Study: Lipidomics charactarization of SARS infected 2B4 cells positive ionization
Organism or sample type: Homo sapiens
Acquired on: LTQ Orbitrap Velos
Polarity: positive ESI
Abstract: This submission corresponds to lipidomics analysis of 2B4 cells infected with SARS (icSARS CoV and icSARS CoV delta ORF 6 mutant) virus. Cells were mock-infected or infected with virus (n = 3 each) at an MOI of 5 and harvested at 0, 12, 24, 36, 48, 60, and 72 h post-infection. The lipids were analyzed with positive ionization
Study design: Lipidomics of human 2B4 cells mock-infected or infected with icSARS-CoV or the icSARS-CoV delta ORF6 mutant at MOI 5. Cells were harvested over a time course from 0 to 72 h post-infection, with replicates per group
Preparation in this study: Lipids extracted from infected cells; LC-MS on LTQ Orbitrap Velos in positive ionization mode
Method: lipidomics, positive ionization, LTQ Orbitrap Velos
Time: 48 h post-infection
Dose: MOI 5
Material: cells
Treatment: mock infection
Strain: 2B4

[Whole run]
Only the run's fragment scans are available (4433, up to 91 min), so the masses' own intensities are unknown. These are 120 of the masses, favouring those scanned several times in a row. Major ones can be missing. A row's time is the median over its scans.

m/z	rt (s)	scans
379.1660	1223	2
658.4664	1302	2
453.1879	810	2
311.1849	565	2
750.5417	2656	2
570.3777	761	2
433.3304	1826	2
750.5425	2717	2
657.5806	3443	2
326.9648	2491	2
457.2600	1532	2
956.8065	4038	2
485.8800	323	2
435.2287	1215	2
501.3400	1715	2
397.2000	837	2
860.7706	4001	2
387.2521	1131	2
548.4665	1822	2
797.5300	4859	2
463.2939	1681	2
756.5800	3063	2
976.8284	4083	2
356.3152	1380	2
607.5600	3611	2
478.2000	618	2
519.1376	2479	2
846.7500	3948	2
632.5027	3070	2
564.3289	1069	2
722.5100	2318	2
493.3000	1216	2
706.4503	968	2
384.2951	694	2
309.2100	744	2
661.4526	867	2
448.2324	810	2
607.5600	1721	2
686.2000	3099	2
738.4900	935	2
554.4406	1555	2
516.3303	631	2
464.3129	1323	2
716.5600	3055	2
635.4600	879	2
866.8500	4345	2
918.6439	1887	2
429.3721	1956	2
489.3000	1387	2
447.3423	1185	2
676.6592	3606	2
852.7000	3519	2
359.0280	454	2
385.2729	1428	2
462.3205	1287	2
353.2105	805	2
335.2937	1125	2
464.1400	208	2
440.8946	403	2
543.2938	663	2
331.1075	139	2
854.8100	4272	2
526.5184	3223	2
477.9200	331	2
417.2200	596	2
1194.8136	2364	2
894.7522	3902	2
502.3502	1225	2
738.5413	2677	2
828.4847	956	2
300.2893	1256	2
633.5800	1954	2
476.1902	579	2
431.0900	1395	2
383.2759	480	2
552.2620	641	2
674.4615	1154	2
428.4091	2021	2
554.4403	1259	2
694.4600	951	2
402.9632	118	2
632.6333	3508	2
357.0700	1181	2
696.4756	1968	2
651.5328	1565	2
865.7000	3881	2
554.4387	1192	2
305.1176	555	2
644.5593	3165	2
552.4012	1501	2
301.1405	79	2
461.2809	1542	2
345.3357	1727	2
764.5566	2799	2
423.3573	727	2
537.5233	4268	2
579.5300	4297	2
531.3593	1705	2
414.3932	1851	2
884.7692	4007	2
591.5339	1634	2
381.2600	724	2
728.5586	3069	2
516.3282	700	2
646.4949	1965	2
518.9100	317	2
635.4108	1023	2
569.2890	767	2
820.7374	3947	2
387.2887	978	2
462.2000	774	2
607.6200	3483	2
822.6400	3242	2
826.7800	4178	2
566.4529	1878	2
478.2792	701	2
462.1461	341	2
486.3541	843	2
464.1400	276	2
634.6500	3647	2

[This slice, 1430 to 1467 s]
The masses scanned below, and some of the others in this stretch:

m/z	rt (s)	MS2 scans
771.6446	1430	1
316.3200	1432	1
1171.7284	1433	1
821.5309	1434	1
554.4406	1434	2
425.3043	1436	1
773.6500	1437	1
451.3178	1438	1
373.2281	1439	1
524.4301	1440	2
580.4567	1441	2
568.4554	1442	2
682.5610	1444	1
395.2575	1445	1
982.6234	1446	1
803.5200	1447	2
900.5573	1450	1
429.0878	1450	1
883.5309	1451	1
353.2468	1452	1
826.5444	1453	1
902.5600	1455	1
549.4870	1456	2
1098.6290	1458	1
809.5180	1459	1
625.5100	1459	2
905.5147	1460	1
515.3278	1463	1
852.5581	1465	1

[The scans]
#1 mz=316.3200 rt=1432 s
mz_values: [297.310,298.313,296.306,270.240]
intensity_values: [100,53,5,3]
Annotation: Best ion formula, uncertain: C19H42NO2+. Much of the strong signal is not assigned to this ion.

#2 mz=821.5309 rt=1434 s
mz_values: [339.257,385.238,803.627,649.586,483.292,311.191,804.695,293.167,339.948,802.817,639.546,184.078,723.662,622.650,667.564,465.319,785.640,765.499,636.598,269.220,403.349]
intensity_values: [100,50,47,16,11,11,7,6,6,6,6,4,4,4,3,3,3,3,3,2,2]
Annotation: Best ion formula, uncertain: C46H78O10P+. Much of the strong signal is not assigned to this ion.

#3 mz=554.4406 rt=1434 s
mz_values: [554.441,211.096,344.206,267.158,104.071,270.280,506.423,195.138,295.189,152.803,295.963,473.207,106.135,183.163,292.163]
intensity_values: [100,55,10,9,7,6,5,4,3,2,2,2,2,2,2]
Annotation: Best ion formula, uncertain: C32H60NO6+.
Peak assignments:
  104.071 C4H10NO2+
  195.138 C12H19O2+
  211.096 C11H15O4+
  267.158 C15H23O4+
  270.280 C17H36NO+
  295.189 C17H27O4+
  344.206 C17H30NO6+
  554.441 C32H60NO6+ precursor

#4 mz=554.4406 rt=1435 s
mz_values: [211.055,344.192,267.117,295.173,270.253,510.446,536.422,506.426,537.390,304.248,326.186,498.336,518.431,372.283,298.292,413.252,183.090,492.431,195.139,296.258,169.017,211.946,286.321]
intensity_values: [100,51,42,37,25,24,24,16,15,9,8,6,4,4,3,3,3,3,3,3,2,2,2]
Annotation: Best ion formula, uncertain: C32H60NO6+.

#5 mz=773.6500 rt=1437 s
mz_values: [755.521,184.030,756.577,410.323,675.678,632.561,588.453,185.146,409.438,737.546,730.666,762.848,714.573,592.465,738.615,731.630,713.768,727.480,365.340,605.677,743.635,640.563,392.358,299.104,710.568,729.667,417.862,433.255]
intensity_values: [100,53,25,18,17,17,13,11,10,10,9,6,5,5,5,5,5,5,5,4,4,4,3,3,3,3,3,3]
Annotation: Ion formula C44H90N2O6P+; adduct and structure open. This scan alone may not settle the call.

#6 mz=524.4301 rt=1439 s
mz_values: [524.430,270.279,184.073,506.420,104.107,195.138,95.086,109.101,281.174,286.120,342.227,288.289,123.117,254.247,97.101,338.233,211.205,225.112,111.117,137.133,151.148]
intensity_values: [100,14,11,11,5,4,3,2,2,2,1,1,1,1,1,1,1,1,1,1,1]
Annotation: Losses from the precursor: H2O to 506.420. By mass alone: 123.117 C9H15+, 109.101 C8H13+, 104.107 C5H14NO+, 97.101 C7H13+, 95.086 C7H11+. Commonly read as 104.107 (choline), though other structures fit.

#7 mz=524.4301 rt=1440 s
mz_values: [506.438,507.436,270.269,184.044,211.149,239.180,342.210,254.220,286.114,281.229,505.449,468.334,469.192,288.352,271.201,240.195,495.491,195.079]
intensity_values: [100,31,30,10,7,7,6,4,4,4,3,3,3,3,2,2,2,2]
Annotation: Best ion formula, uncertain: C31H58NO5+. This scan alone may not settle the call. Much of the strong signal is not assigned to this ion.

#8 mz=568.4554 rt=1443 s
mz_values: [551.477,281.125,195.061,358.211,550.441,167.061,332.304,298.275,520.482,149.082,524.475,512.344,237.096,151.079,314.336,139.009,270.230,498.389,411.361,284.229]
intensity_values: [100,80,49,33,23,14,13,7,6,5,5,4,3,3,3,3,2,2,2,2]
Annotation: Best ion formula, uncertain: C33H62NO6+. This scan alone may not settle the call.

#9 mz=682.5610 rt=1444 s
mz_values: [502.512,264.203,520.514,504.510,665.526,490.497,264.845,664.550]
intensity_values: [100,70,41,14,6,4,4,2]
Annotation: Reads as inorganic or metal-containing ion. This scan alone may not settle the call.

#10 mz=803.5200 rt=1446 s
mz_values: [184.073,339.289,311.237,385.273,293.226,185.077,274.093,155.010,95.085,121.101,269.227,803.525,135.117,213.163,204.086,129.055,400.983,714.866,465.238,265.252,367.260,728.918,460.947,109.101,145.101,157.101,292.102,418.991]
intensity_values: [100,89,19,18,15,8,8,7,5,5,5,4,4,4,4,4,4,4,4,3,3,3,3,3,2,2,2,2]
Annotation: By mass alone: 121.101 C9H13+, 95.085 C7H11+.

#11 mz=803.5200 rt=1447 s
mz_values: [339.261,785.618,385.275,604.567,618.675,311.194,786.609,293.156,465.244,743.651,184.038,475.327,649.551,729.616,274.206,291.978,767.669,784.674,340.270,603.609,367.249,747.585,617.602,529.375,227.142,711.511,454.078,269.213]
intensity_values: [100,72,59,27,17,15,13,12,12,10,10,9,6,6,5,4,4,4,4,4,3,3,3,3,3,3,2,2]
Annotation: Best ion formula, uncertain: C46H76O9P+. This scan alone may not settle the call. Much of the strong signal is not assigned to this ion.

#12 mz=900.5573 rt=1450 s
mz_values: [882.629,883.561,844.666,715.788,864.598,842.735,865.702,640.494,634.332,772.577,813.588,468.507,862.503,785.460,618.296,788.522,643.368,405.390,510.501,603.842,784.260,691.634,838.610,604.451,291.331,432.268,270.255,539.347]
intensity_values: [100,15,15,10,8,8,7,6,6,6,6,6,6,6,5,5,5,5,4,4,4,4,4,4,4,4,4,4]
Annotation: Best ion formula, uncertain: C47H83NO13P+. This ion alone may not settle the call.

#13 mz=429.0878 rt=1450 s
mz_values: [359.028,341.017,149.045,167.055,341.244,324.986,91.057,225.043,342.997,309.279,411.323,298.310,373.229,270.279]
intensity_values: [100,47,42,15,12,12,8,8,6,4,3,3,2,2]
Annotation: Reads as siloxane background ion.

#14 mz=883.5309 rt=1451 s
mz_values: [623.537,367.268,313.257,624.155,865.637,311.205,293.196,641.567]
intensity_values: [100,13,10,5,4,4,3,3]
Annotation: Ion formula C47H80O13P+; adduct and structure open. This scan alone may not settle the call.

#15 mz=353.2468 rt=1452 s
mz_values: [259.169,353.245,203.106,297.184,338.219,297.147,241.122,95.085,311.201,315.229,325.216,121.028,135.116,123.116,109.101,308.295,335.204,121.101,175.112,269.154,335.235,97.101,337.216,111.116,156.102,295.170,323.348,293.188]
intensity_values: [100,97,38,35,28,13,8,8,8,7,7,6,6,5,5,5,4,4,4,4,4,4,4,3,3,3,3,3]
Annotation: Losses from the precursor: C4H8 to 297.184. Ranked ion formulas (unconfirmed): C24H33O2+ 0.90. Under C24H33O2+: fragment formulas: 325.216 C22H29O2+, 311.201 C21H27O2+, 297.184 C20H25O2+, 269.154 C18H21O2+, 259.169 C17H23O2+, 241.122 C16H17O2+, 203.106 C13H15O2+, 175.112 C12H15O+, 135.116 C10H15+, 123.116 C9H15+, 121.101 C9H13+, 121.028 C7H5O2+, 109.101 C8H13+, 95.085 C7H11+.

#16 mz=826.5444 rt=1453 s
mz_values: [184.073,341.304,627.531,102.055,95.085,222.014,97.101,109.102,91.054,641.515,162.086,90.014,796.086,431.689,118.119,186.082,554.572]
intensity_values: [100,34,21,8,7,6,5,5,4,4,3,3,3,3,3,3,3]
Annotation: By mass alone: 102.055 C4H8NO2+, 97.101 C7H13+, 95.085 C7H11+.

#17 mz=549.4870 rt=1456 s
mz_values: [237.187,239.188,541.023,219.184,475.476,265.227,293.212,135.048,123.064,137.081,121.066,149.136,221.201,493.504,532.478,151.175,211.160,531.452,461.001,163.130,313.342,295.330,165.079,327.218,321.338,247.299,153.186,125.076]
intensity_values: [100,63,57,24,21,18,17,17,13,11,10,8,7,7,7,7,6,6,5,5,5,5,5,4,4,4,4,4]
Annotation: Ion formula C35H65O4+; adduct and structure open. This scan alone may not settle the call. Much of the strong signal is not assigned to this ion.

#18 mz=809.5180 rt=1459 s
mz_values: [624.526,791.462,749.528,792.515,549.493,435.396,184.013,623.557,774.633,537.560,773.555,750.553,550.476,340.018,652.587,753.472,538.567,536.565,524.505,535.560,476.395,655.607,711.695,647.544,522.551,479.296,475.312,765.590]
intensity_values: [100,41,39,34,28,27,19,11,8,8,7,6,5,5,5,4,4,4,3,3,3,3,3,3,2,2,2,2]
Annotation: A weak lead: PI 32:1, C41H77O13P, [M+H]+. This scan alone may not settle the call.
Peak assignments:
  435.396 C25H56O3P+
  537.560 C36H73O2+
  792.515 C41H77O12P+•

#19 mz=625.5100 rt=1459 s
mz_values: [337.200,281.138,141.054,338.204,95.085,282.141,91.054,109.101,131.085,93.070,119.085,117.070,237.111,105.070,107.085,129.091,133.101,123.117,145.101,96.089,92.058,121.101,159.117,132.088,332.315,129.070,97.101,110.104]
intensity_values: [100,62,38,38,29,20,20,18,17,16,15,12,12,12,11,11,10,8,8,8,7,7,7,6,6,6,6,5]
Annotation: By mass alone: 159.117 C12H15+, 145.101 C11H13+, 141.054 C7H9O3+, 133.101 C10H13+, 131.085 C10H11+, 129.091 C7H13O2+, 129.070 C10H9+, 123.117 C9H15+, 121.101 C9H13+, 119.085 C9H11+, 117.070 C9H9+, 109.101 C8H13+, 107.085 C8H11+, 105.070 C8H9+, 97.101 C7H13+, 95.085 C7H11+, 93.070 C7H9+, 91.054 C7H7+. Commonly read as 91.054 (benzyl or tropylium), though other structures fit.

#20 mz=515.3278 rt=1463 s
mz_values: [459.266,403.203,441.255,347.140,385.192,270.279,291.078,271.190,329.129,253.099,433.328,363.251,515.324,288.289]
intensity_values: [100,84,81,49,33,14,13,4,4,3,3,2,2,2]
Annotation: Best ion formula, uncertain: C31H48O4P+.
Peak assignments:
  291.078 C15H16O4P+
  347.140 C19H24O4P+
  385.192 C23H30O3P+
  403.203 C23H32O4P+
  441.255 C27H38O3P+ loss of C4H10O
  459.266 C27H40O4P+ loss of C4H8
  515.324 C31H48O4P+ precursor

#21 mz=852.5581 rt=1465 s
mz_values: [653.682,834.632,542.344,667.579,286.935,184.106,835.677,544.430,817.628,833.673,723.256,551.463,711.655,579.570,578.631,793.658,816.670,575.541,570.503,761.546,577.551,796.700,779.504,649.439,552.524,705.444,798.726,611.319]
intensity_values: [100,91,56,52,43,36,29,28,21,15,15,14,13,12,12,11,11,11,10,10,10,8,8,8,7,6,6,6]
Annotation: Best ion formula, uncertain: C43H83NO13P+. This scan alone may not settle the call. Much of the strong signal is not assigned to this ion.

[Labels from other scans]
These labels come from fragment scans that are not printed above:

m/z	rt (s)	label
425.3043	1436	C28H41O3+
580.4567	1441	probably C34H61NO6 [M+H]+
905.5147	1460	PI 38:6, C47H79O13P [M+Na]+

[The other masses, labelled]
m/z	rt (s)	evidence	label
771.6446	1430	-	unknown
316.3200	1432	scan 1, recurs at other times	tentatively C19H42NO2+ (the spectrum may be mixed) (perhaps background, or a peak's tail)
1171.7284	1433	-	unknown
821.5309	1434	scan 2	tentatively C46H78O10P+ (the spectrum may be mixed)
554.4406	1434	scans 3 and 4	tentatively C32H60NO6+
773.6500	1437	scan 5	probably C44H90N2O6P+
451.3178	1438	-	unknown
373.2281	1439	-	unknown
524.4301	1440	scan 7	tentatively C31H58NO5+ (the spectrum may be mixed)
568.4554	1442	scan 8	tentatively C33H62NO6+
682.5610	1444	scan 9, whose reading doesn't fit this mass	unknown
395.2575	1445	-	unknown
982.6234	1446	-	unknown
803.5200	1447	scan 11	tentatively C46H76O9P+ (the spectrum may be mixed)
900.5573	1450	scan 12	tentatively C47H83NO13P+
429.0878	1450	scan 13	probably a siloxane background ion
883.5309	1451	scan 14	probably C47H80O13P+
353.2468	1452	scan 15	unknown
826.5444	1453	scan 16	unknown
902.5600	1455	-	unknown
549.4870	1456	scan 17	probably C35H65O4+ (the spectrum may be mixed)
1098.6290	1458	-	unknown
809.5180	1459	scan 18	tentatively PI 32:1, C41H77O13P [M+H]+
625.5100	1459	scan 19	unknown
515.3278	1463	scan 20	tentatively C31H48O4P+
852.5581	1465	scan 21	tentatively C43H83NO13P+ (the spectrum may be mixed)